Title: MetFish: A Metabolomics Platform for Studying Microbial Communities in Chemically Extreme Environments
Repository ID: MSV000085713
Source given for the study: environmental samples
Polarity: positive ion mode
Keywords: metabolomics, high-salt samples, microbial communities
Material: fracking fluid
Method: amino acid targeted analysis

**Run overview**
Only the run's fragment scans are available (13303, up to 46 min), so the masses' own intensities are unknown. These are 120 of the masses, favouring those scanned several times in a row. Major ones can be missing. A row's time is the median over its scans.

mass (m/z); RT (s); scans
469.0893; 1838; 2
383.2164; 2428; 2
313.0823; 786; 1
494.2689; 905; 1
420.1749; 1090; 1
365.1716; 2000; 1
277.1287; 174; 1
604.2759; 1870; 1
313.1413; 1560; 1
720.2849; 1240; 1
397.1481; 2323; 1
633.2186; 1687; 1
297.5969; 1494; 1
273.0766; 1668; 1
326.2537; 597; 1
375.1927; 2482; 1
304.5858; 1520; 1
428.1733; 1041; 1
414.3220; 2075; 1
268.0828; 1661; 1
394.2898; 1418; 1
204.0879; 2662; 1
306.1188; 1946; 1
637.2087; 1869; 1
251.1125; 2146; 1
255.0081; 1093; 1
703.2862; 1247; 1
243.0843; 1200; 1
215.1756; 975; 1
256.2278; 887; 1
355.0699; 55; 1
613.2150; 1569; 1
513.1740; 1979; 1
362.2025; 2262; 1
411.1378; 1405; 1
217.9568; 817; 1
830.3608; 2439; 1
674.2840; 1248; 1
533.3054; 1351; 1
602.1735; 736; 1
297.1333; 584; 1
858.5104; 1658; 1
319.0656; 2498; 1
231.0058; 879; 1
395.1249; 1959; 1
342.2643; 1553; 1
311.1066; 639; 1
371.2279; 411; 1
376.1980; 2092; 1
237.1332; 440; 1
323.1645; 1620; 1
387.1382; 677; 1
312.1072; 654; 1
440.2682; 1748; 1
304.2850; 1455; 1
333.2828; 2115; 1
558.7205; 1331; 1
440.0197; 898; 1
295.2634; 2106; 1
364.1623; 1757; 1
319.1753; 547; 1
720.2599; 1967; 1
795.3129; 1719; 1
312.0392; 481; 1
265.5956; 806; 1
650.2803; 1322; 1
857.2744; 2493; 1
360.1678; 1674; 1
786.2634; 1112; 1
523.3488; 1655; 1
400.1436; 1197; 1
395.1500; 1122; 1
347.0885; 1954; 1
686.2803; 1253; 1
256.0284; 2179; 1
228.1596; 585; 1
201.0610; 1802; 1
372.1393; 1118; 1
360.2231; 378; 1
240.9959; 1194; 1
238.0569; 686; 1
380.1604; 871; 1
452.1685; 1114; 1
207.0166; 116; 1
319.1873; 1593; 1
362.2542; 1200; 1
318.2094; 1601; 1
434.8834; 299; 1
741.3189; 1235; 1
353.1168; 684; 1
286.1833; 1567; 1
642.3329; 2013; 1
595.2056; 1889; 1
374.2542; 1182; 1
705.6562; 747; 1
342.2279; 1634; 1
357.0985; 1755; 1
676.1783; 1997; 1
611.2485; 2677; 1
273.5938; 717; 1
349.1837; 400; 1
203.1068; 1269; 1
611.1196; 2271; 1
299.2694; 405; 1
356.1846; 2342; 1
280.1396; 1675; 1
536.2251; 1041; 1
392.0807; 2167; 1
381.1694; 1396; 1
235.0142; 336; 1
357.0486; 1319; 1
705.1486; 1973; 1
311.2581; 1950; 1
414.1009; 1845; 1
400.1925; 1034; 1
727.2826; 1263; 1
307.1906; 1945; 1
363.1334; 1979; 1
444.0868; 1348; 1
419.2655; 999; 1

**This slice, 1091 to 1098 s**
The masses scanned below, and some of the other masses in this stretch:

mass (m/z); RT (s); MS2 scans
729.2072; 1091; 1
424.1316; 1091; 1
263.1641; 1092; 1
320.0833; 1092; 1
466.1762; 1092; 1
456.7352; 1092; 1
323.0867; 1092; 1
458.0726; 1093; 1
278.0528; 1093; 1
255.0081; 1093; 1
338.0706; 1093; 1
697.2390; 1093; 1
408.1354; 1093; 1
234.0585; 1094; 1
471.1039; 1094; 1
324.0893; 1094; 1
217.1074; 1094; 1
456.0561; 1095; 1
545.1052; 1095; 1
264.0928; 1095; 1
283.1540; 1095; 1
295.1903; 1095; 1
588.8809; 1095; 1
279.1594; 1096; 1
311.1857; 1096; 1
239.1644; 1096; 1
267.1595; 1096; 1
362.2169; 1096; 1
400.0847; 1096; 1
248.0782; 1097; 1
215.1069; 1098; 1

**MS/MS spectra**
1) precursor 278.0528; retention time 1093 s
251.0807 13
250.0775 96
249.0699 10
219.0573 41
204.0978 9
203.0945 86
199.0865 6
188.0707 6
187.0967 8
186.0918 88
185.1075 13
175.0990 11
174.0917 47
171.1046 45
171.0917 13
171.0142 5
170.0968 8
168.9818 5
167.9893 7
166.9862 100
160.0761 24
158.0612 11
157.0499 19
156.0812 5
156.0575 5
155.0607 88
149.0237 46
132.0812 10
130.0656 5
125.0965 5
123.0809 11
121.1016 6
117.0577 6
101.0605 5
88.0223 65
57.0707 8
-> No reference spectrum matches. No confident formula. By mass alone: 101.0605 C5H9O2+, 57.0707 C4H9+.

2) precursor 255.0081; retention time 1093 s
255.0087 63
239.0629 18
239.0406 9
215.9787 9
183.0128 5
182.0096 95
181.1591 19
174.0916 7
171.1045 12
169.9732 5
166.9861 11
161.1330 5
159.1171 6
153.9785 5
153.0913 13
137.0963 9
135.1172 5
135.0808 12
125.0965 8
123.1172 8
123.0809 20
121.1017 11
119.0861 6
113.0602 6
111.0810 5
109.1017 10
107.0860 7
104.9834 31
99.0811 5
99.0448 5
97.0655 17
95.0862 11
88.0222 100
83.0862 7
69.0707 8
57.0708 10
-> Ion formula probably C10H11N2S3+. Estimated probability 0.57.
Candidates for C10H10N2S3 [M+H]+, with the chance of each: 1,3-benzothiazol-2-yl N,N-dimethylcarbamodithioate, CN(C)C(=S)Sc1nc2ccccc2s1: 0.38 | other: 0.62
Peak formulas, by exact mass: m/z 255.0087 C10H11N2S3+ precursor | m/z 182.0096 C8H8NS2+ (loss of C2H3NS) | m/z 166.9861 C7H5NS2+• | m/z 153.9785 C6H4NS2+ | m/z 119.0861 C9H11+ | m/z 104.9834 C3H5S2+ | m/z 88.0222 C3H6NS+

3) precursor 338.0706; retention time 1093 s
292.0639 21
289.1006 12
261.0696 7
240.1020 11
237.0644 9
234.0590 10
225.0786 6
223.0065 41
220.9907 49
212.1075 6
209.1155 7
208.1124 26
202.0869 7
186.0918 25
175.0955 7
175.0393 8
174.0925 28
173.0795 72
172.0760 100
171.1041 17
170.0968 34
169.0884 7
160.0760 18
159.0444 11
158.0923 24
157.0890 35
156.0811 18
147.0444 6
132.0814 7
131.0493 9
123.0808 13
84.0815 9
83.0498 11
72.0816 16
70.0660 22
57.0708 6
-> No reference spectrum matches. No confident formula. By mass alone: 156.0811 C11H10N+, 132.0814 C9H10N+, 84.0815 C5H10N+, 83.0498 C5H7O+, 72.0816 C4H10N+, 70.0660 C4H8N+, 57.0708 C4H9+.

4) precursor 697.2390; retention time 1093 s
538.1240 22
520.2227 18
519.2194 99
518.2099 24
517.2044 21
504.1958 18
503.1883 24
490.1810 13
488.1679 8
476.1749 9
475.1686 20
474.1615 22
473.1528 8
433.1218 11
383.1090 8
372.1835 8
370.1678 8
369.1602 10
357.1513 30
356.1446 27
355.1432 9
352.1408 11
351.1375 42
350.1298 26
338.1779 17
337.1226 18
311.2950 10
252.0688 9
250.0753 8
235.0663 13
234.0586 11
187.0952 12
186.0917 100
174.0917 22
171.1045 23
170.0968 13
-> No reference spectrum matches. No confident formula.

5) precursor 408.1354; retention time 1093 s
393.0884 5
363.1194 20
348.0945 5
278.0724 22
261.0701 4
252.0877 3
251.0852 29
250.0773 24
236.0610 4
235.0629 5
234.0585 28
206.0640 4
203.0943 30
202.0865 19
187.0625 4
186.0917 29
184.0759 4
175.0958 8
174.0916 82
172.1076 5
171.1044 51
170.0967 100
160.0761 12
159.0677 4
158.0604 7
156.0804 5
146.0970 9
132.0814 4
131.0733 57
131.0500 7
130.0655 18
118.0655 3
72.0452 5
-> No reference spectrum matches. No confident formula. By mass alone: 146.0970 C10H12N+, 130.0655 C9H8N+, 72.0452 C3H6NO+.

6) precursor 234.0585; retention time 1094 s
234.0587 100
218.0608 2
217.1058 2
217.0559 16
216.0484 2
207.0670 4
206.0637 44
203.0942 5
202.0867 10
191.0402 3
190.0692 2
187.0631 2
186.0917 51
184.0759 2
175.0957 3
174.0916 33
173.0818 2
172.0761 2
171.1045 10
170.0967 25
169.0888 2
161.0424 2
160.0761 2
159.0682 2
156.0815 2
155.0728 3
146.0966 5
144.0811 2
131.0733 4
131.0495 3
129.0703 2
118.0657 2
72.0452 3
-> Ion formula probably C12H12NO2S+. Estimated probability 0.84.
Peak formulas, by exact mass: m/z 234.0587 C12H12NO2S+ precursor | m/z 217.0559 C12H11NOS+• | m/z 206.0637 C11H12NOS+ (loss of CO) | m/z 202.0867 C12H12NO2+ (loss of S) | m/z 186.0917 C12H12NO+ (loss of OS) | m/z 160.0761 C10H10NO+ (loss of C2H2OS) | m/z 156.0815 C11H10N+ (loss of CH2O2S) | m/z 146.0966 C10H12N+ (loss of C2O2S) | m/z 144.0811 C10H10N+ (loss of C2H2O2S) | m/z 131.0495 C9H7O+ | m/z 72.0452 C3H6NO+

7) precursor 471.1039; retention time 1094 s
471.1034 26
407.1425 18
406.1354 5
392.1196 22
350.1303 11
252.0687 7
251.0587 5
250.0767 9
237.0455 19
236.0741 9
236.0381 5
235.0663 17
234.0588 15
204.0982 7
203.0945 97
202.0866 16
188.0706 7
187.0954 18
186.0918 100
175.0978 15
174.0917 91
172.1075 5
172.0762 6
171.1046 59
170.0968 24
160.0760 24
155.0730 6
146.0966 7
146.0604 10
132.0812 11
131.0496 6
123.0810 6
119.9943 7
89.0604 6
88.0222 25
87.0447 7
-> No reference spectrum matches. No confident formula. By mass alone: 146.0966 C10H12N+, 132.0812 C9H10N+, 123.0810 C8H11O+, 89.0604 C4H9O2+, 87.0447 C4H7O2+.

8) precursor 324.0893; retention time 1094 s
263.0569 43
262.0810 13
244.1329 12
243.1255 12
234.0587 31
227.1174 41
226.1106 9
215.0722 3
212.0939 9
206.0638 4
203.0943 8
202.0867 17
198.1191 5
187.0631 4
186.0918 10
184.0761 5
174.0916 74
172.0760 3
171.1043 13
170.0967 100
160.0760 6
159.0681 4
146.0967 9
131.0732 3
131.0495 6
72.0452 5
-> Reads as calcium adduct ion (CaC15H19NO3Na+). Estimated probability 0.51.

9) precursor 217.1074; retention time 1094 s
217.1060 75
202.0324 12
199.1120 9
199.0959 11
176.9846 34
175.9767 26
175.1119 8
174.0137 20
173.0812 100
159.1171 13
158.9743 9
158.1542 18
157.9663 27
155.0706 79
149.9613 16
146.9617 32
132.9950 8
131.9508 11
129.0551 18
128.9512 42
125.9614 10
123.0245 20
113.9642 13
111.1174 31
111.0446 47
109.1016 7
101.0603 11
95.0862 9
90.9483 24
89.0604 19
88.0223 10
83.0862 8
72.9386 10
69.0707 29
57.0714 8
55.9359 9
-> Ion formula probably C10H17O5+.

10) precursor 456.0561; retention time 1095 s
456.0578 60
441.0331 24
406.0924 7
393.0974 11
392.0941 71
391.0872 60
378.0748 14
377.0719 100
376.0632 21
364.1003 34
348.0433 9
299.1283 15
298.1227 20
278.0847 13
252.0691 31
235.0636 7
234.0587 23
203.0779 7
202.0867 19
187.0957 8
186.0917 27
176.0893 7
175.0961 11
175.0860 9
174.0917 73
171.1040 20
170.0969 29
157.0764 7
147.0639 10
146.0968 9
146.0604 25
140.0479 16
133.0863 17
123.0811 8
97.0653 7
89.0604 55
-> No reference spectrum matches. Formula candidates: C13H18N3O13S+, score 0.18. By mass alone: 157.0764 C10H9N2+, 146.0968 C10H12N+, 123.0811 C8H11O+, 97.0653 C6H9O+, 89.0604 C4H9O2+.

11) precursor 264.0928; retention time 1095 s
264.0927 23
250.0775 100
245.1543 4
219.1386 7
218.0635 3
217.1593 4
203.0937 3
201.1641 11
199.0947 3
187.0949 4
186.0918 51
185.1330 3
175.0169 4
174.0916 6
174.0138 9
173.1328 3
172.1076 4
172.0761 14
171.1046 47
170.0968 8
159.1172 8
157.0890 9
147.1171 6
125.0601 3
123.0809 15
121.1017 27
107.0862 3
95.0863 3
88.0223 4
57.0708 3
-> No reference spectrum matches. No confident formula.

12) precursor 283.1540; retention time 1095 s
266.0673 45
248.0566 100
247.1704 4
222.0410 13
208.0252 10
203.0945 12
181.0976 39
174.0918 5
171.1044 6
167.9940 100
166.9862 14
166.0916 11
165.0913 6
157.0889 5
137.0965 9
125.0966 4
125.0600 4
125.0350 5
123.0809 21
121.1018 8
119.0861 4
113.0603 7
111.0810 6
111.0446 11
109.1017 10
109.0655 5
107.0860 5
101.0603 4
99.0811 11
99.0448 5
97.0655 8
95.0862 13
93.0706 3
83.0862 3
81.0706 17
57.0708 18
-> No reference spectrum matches. No confident formula. By mass alone: 123.0809 C8H11O+, 121.1018 C9H13+, 113.0603 C6H9O2+, 111.0810 C7H11O+, 111.0446 C6H7O2+, 109.1017 C8H13+, 109.0655 C7H9O+, 99.0811 C6H11O+, 99.0448 C5H7O2+, 97.0655 C6H9O+, 95.0862 C7H11+, 81.0706 C6H9+, 57.0708 C4H9+.

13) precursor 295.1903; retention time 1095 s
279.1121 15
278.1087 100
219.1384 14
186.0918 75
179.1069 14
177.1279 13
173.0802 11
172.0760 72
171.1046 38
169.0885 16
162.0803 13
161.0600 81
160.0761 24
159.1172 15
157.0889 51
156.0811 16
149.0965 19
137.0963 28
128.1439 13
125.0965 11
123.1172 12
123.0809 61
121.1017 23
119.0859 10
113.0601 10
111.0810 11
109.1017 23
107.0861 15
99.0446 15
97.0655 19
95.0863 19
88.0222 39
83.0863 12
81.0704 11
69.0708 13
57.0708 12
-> Ion formula probably C17H27O4+.

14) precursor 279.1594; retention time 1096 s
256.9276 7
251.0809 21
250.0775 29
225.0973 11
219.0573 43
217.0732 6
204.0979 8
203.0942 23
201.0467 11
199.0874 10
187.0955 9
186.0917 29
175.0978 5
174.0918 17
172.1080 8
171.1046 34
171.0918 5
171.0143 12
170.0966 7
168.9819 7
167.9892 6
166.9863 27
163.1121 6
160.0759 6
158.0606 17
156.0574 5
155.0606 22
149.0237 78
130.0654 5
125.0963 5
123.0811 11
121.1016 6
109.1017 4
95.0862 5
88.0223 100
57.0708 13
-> Ion formula probably C16H23O4+.

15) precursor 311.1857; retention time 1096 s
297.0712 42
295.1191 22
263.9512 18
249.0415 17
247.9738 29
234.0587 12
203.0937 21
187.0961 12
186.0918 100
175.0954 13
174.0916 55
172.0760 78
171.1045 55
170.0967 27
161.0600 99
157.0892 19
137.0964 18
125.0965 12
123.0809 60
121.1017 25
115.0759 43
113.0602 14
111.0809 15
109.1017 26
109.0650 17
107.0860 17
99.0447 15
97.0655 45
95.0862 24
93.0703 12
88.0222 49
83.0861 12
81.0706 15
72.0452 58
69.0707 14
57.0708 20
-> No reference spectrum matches. No confident formula. By mass alone: 125.0965 C8H13O+, 123.0809 C8H11O+, 121.1017 C9H13+, 115.0759 C6H11O2+, 113.0602 C6H9O2+, 111.0809 C7H11O+, 109.1017 C8H13+, 107.0860 C8H11+, 99.0447 C5H7O2+, 97.0655 C6H9O+, 95.0862 C7H11+, 93.0703 C7H9+, 83.0861 C6H11+, 81.0706 C6H9+, 72.0452 C3H6NO+, 69.0707 C5H9+, 57.0708 C4H9+.

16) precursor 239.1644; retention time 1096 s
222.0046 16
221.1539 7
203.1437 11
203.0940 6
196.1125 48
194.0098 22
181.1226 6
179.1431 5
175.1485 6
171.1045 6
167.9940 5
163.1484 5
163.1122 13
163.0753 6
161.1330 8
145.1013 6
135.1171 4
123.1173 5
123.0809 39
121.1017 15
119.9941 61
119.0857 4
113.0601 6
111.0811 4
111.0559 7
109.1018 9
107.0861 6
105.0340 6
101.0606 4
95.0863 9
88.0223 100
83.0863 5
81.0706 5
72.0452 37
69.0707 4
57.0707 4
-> Ion formula probably C14H23O3+. Much of the strong signal is not assigned to this ion.

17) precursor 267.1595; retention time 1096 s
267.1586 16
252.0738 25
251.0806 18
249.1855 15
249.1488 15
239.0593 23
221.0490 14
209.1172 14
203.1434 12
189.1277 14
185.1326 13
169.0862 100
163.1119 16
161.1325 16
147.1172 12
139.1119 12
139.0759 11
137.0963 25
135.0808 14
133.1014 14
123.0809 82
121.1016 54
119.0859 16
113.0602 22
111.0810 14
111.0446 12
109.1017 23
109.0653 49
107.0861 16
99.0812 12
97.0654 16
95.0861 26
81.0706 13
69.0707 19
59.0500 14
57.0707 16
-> Ion C15H23O4+, likely [M+H]+ of C15H22O4; structure open. Estimated probability 0.95.
Candidates for C15H22O4 [M+H]+, with the chance of each: Xanthoxic acid, CC(C=CC12OC1(C)CC(O)CC2(C)C)=CC(=O)O: 0.04 | CC(C=CC1(O)C(C)=CC(O)CC1(C)C)=CC(=O)O: 0.04 | CC(=CCC1(C)CC(=O)CC(C)(C)C1=O)CC(=O)O: 0.03 | other: 0.89
Peak formulas, by exact mass: m/z 267.1586 C15H23O4+ precursor | m/z 249.1488 C15H21O3+ (loss of H2O) | m/z 203.1434 C14H19O+ (loss of CH2O2 + H2O) | m/z 189.1277 C13H17O+ (loss of C2H6O3) | m/z 185.1326 C14H17+ | m/z 169.0862 C9H13O3+ (loss of C6H10O) | m/z 163.1119 C11H15O+ | m/z 161.1325 C12H17+ | m/z 147.1172 C11H15+ | m/z 139.1119 C9H15O+ | m/z 139.0759 C8H11O2+ | m/z 137.0963 C9H13O+ | m/z 135.0808 C9H11O+ | m/z 133.1014 C10H13+ | m/z 123.0809 C8H11O+ | m/z 121.1016 C9H13+ | m/z 119.0859 C9H11+ | m/z 113.0602 C6H9O2+ | m/z 111.0810 C7H11O+ | m/z 111.0446 C6H7O2+ | m/z 109.1017 C8H13+ | m/z 109.0653 C7H9O+ | m/z 107.0861 C8H11+ | m/z 99.0812 C6H11O+ | m/z 97.0654 C6H9O+ | m/z 95.0861 C7H11+ | m/z 81.0706 C6H9+ | m/z 69.0707 C5H9+ | m/z 59.0500 C3H7O+ | m/z 57.0707 C4H9+

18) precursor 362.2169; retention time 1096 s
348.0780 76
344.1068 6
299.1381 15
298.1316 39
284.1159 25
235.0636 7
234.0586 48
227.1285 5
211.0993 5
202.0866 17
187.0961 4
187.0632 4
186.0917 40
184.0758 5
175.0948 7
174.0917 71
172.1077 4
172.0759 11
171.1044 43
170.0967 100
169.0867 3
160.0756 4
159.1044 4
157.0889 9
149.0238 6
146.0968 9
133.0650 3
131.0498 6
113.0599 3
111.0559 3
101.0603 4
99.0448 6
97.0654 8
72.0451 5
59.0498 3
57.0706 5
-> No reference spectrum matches. No confident formula. By mass alone: 146.0968 C10H12N+, 99.0448 C5H7O2+, 97.0654 C6H9O+.

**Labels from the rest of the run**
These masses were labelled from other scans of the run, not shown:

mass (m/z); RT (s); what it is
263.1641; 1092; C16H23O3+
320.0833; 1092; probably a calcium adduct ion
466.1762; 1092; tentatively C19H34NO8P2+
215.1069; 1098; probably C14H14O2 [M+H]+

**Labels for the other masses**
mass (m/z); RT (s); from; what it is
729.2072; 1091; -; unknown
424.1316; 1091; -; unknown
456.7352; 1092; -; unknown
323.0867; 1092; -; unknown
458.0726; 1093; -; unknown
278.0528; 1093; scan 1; unknown
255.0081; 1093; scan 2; tentatively C10H11N2S3+
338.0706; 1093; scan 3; unknown
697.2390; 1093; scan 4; unknown
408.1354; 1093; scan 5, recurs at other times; unknown (perhaps background, or a peak's tail)
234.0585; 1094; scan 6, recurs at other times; tentatively C12H12NO2S+ (perhaps background, or a peak's tail)
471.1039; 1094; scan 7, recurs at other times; unknown (perhaps background, or a peak's tail)
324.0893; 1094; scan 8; probably a calcium adduct ion
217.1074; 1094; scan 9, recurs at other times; tentatively C10H17O5+ (perhaps background, or a peak's tail)
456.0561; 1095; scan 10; unknown
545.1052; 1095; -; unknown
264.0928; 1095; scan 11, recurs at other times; unknown (perhaps background, or a peak's tail)
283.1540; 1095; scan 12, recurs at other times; unknown (perhaps background, or a peak's tail)
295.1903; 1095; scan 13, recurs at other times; tentatively C17H27O4+ (perhaps background, or a peak's tail)
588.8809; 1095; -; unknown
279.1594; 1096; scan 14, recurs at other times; tentatively C16H23O4+ (perhaps background, or a peak's tail)
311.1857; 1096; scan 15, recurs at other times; unknown (perhaps background, or a peak's tail)
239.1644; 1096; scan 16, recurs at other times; tentatively C14H23O3+ (the spectrum may be mixed) (perhaps background, or a peak's tail)
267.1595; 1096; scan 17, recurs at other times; probably C15H22O4 [M+H]+ (perhaps background, or a peak's tail)
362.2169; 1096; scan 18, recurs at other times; unknown (perhaps background, or a peak's tail)
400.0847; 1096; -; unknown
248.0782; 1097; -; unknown